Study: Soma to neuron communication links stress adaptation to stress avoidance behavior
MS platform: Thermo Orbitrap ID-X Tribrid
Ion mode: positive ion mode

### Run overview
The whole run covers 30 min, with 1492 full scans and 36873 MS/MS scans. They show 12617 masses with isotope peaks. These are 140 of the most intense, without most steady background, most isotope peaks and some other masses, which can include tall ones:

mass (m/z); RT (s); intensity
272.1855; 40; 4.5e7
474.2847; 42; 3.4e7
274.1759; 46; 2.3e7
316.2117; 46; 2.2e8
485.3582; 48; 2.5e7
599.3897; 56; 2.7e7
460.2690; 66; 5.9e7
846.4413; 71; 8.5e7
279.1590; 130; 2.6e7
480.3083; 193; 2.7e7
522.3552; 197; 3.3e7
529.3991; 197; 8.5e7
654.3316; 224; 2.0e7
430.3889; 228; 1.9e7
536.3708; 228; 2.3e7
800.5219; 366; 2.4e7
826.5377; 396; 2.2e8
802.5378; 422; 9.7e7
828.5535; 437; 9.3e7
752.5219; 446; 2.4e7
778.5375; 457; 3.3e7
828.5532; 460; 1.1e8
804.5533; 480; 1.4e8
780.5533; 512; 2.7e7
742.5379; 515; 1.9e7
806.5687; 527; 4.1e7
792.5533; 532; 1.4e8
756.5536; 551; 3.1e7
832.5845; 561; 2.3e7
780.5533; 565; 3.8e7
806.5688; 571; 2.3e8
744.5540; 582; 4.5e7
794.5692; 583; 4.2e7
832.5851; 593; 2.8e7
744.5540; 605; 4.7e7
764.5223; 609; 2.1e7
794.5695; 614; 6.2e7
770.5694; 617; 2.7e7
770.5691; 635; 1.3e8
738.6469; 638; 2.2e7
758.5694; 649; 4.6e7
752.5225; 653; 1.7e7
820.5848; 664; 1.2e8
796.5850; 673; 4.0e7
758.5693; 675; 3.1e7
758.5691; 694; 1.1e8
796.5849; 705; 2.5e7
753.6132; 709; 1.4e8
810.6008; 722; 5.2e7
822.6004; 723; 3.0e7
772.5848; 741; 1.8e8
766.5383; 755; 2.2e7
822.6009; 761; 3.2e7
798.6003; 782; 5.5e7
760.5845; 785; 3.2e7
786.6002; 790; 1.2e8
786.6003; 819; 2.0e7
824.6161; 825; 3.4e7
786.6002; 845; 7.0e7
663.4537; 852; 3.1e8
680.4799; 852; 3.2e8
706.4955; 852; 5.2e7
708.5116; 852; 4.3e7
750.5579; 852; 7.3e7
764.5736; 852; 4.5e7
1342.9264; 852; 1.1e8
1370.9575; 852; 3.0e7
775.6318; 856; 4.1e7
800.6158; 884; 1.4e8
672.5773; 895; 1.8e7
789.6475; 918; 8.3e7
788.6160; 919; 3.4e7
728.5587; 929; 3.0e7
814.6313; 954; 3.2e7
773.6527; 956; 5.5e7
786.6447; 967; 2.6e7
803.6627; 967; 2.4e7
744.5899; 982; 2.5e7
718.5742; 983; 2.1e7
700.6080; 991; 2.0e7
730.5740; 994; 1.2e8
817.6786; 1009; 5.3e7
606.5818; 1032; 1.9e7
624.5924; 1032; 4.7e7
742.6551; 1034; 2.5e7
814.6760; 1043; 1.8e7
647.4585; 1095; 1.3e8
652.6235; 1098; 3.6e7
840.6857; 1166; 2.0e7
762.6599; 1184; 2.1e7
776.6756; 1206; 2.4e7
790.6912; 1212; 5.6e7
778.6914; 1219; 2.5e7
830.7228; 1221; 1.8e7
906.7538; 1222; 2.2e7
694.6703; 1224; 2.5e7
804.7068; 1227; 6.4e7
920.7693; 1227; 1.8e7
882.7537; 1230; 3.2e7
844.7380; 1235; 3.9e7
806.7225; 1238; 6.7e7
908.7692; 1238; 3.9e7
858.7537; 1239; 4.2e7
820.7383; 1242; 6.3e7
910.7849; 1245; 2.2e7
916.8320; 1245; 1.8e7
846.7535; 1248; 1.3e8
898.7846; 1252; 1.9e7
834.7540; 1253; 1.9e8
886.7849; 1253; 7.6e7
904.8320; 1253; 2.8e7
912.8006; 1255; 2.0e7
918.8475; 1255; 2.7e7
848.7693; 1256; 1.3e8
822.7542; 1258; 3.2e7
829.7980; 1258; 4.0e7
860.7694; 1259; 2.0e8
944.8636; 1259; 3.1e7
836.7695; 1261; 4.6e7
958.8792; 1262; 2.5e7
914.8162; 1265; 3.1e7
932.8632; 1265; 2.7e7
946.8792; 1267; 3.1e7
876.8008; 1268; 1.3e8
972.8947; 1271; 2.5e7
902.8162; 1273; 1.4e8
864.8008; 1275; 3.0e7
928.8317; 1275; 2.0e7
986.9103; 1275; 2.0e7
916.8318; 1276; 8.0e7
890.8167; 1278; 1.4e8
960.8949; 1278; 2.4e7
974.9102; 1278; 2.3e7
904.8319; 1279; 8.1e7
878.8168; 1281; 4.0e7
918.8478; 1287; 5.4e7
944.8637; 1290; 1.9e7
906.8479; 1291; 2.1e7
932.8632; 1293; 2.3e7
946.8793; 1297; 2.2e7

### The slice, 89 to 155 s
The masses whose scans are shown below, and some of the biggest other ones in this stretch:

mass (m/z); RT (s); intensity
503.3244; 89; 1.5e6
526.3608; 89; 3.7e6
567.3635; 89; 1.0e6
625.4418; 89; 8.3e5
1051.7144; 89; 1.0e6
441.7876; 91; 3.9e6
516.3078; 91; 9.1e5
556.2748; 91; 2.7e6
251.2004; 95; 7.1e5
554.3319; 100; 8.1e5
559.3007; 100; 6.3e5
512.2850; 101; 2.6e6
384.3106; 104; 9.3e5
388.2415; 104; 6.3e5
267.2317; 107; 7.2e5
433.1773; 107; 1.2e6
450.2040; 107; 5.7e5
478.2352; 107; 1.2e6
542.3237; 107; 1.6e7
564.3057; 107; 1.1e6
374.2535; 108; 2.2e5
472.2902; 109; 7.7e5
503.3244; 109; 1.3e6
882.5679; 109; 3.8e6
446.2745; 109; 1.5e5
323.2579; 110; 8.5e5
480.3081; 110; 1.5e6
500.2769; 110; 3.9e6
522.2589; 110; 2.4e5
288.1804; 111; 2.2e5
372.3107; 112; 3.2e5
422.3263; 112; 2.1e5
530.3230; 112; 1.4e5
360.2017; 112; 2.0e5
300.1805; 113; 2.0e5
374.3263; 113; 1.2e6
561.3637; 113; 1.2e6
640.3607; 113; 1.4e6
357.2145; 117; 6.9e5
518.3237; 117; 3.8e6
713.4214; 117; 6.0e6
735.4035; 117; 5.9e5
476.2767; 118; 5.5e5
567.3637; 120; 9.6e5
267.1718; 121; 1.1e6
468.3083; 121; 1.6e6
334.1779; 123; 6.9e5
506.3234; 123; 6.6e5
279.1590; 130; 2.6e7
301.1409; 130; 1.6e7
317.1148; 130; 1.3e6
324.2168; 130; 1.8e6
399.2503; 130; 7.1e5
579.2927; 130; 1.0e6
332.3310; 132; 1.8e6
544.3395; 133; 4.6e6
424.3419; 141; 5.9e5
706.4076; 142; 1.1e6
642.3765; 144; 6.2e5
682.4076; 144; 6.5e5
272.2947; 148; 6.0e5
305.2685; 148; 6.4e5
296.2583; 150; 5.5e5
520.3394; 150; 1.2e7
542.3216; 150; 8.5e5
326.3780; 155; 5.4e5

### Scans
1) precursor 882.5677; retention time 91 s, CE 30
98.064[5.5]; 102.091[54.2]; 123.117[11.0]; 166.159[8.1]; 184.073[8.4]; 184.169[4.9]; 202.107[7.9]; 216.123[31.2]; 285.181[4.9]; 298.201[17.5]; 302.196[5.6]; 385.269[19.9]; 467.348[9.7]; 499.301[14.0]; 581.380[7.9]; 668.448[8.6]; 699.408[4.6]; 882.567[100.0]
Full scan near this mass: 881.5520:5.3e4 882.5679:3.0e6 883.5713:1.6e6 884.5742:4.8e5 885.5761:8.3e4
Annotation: Low-mass fragments fit 166.159 C11H20N+, 123.117 C9H15+, 102.091 C5H12NO+.

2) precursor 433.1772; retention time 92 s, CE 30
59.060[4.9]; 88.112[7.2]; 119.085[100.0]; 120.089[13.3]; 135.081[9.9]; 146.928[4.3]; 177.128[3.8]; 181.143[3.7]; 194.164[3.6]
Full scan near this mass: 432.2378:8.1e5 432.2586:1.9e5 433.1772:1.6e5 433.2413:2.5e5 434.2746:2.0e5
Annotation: Low-mass fragments fit 135.081 C9H11O+, 119.085 C9H11+, 88.112 C5H14N+. The spectrum may be mixed.

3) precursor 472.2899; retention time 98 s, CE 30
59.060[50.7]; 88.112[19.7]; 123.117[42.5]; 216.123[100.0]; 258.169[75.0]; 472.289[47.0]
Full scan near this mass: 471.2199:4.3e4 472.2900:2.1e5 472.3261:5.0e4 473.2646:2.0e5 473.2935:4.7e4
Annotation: Low-mass fragments fit 123.117 C9H15+, 88.112 C5H14N+, 59.060 C2H7N2+.

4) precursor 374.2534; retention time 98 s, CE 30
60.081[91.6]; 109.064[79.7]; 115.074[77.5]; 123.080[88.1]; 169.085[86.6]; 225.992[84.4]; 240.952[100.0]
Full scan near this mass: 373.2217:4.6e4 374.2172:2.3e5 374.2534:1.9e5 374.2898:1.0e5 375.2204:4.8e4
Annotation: Best ion formula, uncertain: C19H36NO6+. This scan alone may not settle the call. Estimated probability 0.88. The spectrum may be mixed.
Peaks: 60.081 C3H10N+; 109.064 C7H9O+; 115.074 C6H11O2+; 123.080 C8H11O+; 169.085 C9H13O3+

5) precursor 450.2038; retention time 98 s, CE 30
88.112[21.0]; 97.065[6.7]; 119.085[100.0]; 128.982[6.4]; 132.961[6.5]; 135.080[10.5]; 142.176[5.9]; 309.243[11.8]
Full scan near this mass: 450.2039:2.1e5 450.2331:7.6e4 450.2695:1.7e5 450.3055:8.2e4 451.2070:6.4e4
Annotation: Low-mass fragments fit 135.080 C9H11O+, 119.085 C9H11+, 97.065 C6H9O+, 88.112 C5H14N+. Candidate ion formulas, none certain: C24H33ClNO5+, score 0.26. The spectrum may be mixed.

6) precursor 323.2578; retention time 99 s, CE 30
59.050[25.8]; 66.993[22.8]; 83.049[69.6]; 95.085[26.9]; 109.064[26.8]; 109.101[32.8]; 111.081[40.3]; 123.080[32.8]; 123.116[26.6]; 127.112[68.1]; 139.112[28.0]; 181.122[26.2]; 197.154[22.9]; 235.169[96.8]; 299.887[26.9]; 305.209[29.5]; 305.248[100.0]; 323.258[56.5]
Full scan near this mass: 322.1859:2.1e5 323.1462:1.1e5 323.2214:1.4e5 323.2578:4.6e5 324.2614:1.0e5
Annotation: Ion formula C20H35O3+; adduct and structure open. Estimated probability 1.00.
Peaks: 59.050 C3H7O+; 83.049 C5H7O+; 95.085 C7H11+; 109.064 C7H9O+; 109.101 C8H13+; 111.081 C7H11O+; 123.080 C8H11O+; 123.116 C9H15+; 127.112 C8H15O+; 139.112 C9H15O+; 181.122 C11H17O2+; 197.154 C12H21O2+; 235.169 C15H23O2+ (loss of C5H12O); 305.248 C20H33O2+ (loss of H2O); 323.258 C20H35O3+ precursor

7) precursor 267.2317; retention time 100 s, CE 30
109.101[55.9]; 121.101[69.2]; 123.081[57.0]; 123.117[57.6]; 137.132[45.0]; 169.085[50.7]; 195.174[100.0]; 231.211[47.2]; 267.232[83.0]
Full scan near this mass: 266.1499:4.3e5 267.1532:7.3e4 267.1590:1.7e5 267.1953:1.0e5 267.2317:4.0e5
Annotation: Ion formula C17H31O2+; adduct and structure open. Estimated probability 1.00.
Peaks: 109.101 C8H13+; 121.101 C9H13+; 123.081 C8H11O+; 123.117 C9H15+; 137.132 C10H17+; 195.174 C13H23O+ (loss of C4H8O); 231.211 C17H27+ (loss of 2 H2O); 267.232 C17H31O2+ precursor

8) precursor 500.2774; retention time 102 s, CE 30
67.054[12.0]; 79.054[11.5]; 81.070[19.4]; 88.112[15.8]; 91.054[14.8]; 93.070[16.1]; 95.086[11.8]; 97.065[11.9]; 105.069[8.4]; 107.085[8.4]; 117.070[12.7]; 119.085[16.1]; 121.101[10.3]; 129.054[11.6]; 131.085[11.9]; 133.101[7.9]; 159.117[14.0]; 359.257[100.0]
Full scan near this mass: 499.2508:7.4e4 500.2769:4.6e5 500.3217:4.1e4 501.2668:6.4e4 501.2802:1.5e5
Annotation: LPE 20:5, C25H42NO7P, [M+H]+; lysophosphatidylethanolamine by its class-specific fragments. Double-bond position and branching are not determined.
Peaks: 67.054 C5H7+; 79.054 C6H7+; 81.070 C6H9+; 88.112 C5H14N+; 91.054 C7H7+; 93.070 C7H9+; 95.086 C7H11+; 97.065 C6H9O+; 105.069 C8H9+; 107.085 C8H11+; 117.070 C9H9+; 119.085 C9H11+; 121.101 C9H13+; 129.054 C6H9O3+; 131.085 C10H11+; 133.101 C10H13+; 159.117 C12H15+; 359.257 C23H35O3+

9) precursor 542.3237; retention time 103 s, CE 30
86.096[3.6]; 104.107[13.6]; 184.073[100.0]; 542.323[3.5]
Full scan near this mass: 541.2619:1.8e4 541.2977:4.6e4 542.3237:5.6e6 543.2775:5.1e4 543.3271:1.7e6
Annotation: Lipid: LPC 20:5 (C28H48NO7P, [M+H]+). Double-bond position and branching are not determined.
Peaks: 104.107 C5H14NO+; 184.073 C5H15NO4P+; 542.323 C28H49NO7P+ precursor

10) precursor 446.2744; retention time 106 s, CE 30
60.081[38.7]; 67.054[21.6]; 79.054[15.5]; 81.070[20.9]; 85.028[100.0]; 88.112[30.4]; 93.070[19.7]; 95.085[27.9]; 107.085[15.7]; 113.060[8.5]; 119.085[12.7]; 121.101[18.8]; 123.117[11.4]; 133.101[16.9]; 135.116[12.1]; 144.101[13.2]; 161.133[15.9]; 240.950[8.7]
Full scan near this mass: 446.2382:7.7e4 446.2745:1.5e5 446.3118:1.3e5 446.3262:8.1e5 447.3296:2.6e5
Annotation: C22H40NO8+; most likely C22H39NO8 as [M+H]+. No structure assigned. Estimated probability 0.88. Likely class: Fatty Acyls. The spectrum may be mixed.
Peaks: 60.081 C3H10N+; 67.054 C5H7+; 79.054 C6H7+; 81.070 C6H9+; 85.028 C4H5O2+; 88.112 C5H14N+; 93.070 C7H9+; 95.085 C7H11+; 107.085 C8H11+; 113.060 C6H9O2+; 119.085 C9H11+; 121.101 C9H13+; 123.117 C9H15+; 133.101 C10H13+; 135.116 C10H15+; 144.101 C7H14NO2+; 161.133 C12H17+

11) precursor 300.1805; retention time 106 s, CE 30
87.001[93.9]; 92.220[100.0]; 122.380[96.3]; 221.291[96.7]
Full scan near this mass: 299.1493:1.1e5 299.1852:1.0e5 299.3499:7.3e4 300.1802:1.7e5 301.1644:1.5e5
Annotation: Ion formula C15H26NO5+; adduct and structure open. This scan alone may not settle the call. Much of the strong signal is not assigned to this ion.

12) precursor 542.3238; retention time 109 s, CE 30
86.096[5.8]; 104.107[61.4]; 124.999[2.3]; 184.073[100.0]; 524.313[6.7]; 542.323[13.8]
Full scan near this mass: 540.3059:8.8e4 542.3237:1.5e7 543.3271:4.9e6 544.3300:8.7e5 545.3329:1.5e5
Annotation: LPC 20:5, C28H48NO7P, [M+H]+; lysophosphatidylcholine by its class-specific fragments. The chain is known only by its carbons and double bonds.
Peaks: 86.096 C5H12N+; 104.107 C5H14NO+; 184.073 C5H15NO4P+; 524.313 C28H47NO6P+ (loss of H2O); 542.323 C28H49NO7P+ precursor

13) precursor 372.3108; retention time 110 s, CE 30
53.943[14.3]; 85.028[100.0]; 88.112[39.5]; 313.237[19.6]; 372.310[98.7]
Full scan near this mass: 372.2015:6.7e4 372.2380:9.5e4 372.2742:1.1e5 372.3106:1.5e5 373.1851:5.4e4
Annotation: Ion formula C21H42NO4+; adduct and structure open. Estimated probability 0.93. Likely class: Fatty Acyls.
Peaks: 85.028 C4H5O2+; 88.112 C5H14N+; 313.237 C18H33O4+ (loss of C3H9N); 372.310 C21H42NO4+ precursor

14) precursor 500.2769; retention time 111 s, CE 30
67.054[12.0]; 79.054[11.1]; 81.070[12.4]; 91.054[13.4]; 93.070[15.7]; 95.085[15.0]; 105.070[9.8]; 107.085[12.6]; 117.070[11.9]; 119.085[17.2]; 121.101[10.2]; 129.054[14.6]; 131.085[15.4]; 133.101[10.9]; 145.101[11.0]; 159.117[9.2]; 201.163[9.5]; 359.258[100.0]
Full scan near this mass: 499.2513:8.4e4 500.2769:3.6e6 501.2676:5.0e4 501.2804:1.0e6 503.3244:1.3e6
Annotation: Fragments are those of a lysophosphatidylethanolamine. Mass fits LPE 20:5, C25H42NO7P, as [M+H]+.
Peaks: 67.054 C5H7+; 79.054 C6H7+; 81.070 C6H9+; 91.054 C7H7+; 93.070 C7H9+; 95.085 C7H11+; 105.070 C8H9+; 107.085 C8H11+; 117.070 C9H9+; 119.085 C9H11+; 121.101 C9H13+; 129.054 C6H9O3+; 131.085 C10H11+; 133.101 C10H13+; 145.101 C11H13+; 159.117 C12H15+; 201.163 C15H21+; 359.258 C23H35O3+

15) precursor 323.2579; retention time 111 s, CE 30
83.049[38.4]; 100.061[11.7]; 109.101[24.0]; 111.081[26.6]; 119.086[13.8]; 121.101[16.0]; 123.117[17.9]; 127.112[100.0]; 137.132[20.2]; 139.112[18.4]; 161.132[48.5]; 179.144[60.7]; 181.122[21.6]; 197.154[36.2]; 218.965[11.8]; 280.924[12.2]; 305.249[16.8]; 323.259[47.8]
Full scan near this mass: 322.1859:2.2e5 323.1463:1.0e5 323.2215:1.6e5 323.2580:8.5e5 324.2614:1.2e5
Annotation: Ion formula C20H35O3+; adduct and structure open. Estimated probability 1.00.
Peaks: 83.049 C5H7O+; 109.101 C8H13+; 111.081 C7H11O+; 119.086 C9H11+; 121.101 C9H13+; 123.117 C9H15+; 127.112 C8H15O+; 137.132 C10H17+; 139.112 C9H15O+; 161.132 C12H17+; 179.144 C12H19O+; 181.122 C11H17O2+; 197.154 C12H21O2+; 323.259 C20H35O3+ precursor

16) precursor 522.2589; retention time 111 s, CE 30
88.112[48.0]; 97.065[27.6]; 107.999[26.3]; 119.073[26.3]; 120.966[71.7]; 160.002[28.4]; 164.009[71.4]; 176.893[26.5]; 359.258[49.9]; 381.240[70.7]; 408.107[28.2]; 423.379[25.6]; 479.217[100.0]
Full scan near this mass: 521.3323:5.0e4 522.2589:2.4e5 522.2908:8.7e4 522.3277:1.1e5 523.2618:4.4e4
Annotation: Comes out with scan 8, and together they fit one molecule, C25H42NO7P, as [M+H]+ there and [M+Na]+ here. So this ion is probably C25H42NNaO7P+.
Peaks: 88.112 C5H14N+; 97.065 C6H9O+; 119.073 C8H9N+•; 164.009 C2H8NNaO4P+; 359.258 C23H35O3+; 479.217 C23H37NaO7P+ (loss of C2H5N)

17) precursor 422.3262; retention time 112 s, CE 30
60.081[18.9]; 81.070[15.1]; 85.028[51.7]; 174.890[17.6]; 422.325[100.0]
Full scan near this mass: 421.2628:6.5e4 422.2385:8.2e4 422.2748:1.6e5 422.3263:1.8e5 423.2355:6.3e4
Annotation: Ion formula C25H44NO4+; adduct and structure open. Estimated probability 0.96. Likely class: Fatty Acyls.
Peaks: 60.081 C3H10N+; 81.070 C6H9+; 85.028 C4H5O2+; 422.325 C25H44NO4+ precursor

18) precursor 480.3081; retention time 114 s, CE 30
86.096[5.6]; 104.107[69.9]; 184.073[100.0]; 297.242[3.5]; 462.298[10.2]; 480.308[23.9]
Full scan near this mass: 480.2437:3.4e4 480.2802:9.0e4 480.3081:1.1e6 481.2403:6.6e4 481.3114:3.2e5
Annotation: Level 3: LPC 15:1 | C23H46NO7P | [M+H]+. Double-bond position and branching are not determined.
Peaks: 86.096 C5H12N+; 104.107 C5H14NO+; 184.073 C5H15NO4P+; 462.298 C23H45NO6P+ (loss of H2O); 480.308 C23H47NO7P+ precursor

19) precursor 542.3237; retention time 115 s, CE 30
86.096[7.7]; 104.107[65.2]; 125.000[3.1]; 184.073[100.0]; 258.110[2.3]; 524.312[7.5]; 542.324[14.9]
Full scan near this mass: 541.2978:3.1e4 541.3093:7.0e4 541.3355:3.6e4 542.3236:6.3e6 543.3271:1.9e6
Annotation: Level 3: LPC 20:5 | C28H48NO7P | [M+H]+.
Peaks: 86.096 C5H12N+; 104.107 C5H14NO+; 184.073 C5H15NO4P+; 524.312 C28H47NO6P+ (loss of H2O); 542.324 C28H49NO7P+ precursor

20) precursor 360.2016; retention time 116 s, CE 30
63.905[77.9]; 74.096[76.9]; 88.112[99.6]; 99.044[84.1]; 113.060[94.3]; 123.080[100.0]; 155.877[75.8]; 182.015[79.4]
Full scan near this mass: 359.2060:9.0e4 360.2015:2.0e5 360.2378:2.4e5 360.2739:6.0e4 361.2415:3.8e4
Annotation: Ion formula C17H30NO7+; adduct and structure open. This ion alone may not settle the call. Estimated probability 0.96.
Peaks: 74.096 C4H12N+; 88.112 C5H14N+; 99.044 C5H7O2+; 113.060 C6H9O2+; 123.080 C8H11O+

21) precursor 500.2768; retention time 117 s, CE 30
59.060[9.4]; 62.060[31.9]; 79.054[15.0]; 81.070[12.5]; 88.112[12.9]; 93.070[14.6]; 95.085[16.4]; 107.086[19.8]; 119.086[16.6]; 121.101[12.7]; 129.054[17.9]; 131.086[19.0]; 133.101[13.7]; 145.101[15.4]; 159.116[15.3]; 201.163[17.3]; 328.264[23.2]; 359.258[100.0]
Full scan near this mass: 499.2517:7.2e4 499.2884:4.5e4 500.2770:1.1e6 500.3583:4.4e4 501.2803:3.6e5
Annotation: Lipid: LPE 20:5 (C25H42NO7P, [M+H]+).
Peaks: 62.060 C2H8NO+; 79.054 C6H7+; 81.070 C6H9+; 88.112 C5H14N+; 93.070 C7H9+; 95.085 C7H11+; 107.086 C8H11+; 119.086 C9H11+; 121.101 C9H13+; 129.054 C6H9O3+; 131.086 C10H11+; 133.101 C10H13+; 145.101 C11H13+; 159.116 C12H15+; 201.163 C15H21+; 328.264 C22H34NO+; 359.258 C23H35O3+

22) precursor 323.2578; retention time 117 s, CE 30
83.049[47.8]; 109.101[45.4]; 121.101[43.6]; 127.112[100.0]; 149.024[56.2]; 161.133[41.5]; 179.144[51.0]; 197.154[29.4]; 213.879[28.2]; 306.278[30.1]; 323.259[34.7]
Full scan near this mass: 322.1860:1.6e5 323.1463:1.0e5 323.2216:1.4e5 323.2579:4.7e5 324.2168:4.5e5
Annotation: Ion formula C20H35O3+; adduct and structure open. Estimated probability 0.99.
Peaks: 83.049 C5H7O+; 109.101 C8H13+; 121.101 C9H13+; 127.112 C8H15O+; 161.133 C12H17+; 179.144 C12H19O+; 197.154 C12H21O2+; 323.259 C20H35O3+ precursor

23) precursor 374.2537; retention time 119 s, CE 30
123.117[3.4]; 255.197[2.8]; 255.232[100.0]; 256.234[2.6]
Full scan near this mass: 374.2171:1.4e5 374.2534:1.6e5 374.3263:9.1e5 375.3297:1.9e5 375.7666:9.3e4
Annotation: Best ion formula, uncertain: C19H36NO6+. Estimated probability 0.60. The spectrum may be mixed.
Peaks: 255.232 C16H31O2+

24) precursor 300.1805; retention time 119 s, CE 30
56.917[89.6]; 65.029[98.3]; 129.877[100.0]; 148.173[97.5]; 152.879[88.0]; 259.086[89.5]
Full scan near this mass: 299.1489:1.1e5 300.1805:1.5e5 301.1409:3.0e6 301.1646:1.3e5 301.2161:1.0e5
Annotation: Best ion formula, uncertain: C15H26NO5+. Much of the strong signal is not assigned to this ion.

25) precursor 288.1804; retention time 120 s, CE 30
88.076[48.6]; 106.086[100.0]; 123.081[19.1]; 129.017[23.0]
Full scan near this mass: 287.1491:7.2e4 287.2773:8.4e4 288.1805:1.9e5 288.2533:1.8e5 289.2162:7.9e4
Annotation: C14H26NO5+; most likely C14H25NO5 as [M+H]+. No structure assigned. Estimated probability 0.75. The spectrum may be mixed.
Peaks: 88.076 C4H10NO+; 106.086 C4H12NO2+; 123.081 C8H11O+
Candidates for C14H25NO5 [M+H]+, with the chance of each: O=C(O)CC1(CC(=O)N(CCO)CCO)CCCCC1, p=0.16; something else, p=0.84

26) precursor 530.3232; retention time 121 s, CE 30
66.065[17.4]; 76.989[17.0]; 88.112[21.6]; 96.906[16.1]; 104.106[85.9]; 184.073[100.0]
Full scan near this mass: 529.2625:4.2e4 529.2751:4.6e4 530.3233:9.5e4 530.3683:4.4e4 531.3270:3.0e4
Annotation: Level 3: LPC 19:4 | C27H48NO7P | [M+H]+. Double-bond position and branching are not determined.
Peaks: 88.112 C5H14N+; 104.106 C5H14NO+; 184.073 C5H15NO4P+

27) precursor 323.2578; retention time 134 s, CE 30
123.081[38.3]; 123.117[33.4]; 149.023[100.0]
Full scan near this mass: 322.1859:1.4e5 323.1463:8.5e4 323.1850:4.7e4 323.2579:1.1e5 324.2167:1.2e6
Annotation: Best ion formula, uncertain: C20H35O3+. The spectrum may be mixed.

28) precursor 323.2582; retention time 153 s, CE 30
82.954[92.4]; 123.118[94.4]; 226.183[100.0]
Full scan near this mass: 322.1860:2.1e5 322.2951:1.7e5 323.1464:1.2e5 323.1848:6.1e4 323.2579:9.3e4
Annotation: Ion formula C20H35O3+; adduct and structure open. This scan alone may not settle the call. The spectrum may be mixed.

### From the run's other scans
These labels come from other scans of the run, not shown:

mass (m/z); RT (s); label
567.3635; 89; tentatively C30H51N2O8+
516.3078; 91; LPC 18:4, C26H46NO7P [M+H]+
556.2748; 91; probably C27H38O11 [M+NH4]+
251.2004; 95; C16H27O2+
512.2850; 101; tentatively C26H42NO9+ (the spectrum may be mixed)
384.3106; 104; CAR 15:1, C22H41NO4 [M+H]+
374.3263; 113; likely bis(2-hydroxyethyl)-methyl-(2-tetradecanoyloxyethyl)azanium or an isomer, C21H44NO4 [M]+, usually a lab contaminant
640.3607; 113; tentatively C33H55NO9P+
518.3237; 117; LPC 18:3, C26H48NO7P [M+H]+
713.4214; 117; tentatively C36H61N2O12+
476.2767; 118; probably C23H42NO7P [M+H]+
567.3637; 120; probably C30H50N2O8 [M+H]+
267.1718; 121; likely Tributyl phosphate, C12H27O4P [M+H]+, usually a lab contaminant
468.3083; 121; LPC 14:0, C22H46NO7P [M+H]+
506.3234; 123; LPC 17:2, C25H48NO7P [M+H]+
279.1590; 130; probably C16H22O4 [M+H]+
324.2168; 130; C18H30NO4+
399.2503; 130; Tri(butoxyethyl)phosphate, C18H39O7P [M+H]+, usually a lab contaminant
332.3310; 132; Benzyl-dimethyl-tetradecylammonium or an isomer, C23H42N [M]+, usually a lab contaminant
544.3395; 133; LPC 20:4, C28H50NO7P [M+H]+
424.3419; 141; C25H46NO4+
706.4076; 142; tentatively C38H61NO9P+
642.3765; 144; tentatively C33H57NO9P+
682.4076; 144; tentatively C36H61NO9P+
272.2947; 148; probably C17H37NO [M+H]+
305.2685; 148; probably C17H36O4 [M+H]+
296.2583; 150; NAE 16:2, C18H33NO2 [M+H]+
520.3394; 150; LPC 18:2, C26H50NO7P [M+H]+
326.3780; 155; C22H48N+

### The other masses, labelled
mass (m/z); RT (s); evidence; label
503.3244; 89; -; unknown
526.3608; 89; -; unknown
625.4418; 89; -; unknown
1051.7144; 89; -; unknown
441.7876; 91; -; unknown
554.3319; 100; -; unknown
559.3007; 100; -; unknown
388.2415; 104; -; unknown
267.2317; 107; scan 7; C17H31O2+
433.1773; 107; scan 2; unknown
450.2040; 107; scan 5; unknown
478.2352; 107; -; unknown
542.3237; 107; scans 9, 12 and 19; LPC 20:5, C28H48NO7P [M+H]+
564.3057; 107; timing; probably [M+Na]+ of the molecule that gives 542.3237 (LPC 20:5)
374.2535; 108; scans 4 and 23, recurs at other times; tentatively C19H36NO6+ (the spectrum may be mixed) (perhaps background, or a peak's tail)
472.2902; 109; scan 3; unknown
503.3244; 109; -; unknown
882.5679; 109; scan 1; unknown
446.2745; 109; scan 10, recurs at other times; probably C22H39NO8 [M+H]+ (the spectrum may be mixed) (perhaps background, or a peak's tail)
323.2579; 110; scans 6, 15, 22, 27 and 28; C20H35O3+
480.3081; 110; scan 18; LPC 15:1, C23H46NO7P [M+H]+
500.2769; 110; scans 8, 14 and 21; LPE 20:5, C25H42NO7P [M+H]+
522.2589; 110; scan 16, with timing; probably [M+Na]+ of the molecule that gives 500.2769 (LPE 20:5)
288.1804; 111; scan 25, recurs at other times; probably C14H25NO5 [M+H]+ (the spectrum may be mixed) (perhaps background, or a peak's tail)
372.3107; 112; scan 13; C21H42NO4+
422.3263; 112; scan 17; C25H44NO4+
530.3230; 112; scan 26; LPC 19:4, C27H48NO7P [M+H]+
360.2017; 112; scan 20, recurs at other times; probably C17H30NO7+ (perhaps background, or a peak's tail)
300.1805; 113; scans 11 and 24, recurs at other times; probably C15H26NO5+ (the spectrum may be mixed) (perhaps background, or a peak's tail)
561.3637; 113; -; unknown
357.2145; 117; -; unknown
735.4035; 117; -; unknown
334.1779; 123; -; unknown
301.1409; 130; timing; probably [M+Na]+ of the molecule that gives 279.1590 (C16H22O4)
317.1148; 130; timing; probably [M+K]+ of the molecule that gives 279.1590 (C16H22O4)
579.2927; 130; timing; probably [2M+Na]+ of the molecule that gives 279.1590 (C16H22O4)
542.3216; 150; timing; probably [M+Na]+ of the molecule that gives 520.3394 (LPC 18:2)

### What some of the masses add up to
- At 107 s, 2 masses probably come from one molecule, LPC 20:5 (C28H48NO7P): 542.3237 [M+H]+ and 564.3057 [M+Na]+.
- At 110 s, 2 masses probably come from one molecule, LPE 20:5 (C25H42NO7P): 500.2769 [M+H]+ and 522.2589 [M+Na]+.
- At 130 s, 4 masses probably come from one molecule, C16H22O4: 279.1590 [M+H]+, 301.1409 [M+Na]+, 317.1148 [M+K]+ and 579.2927 [2M+Na]+.
- At 150 s, 2 masses probably come from one molecule, LPC 18:2 (C26H50NO7P): 520.3394 [M+H]+ and 542.3216 [M+Na]+.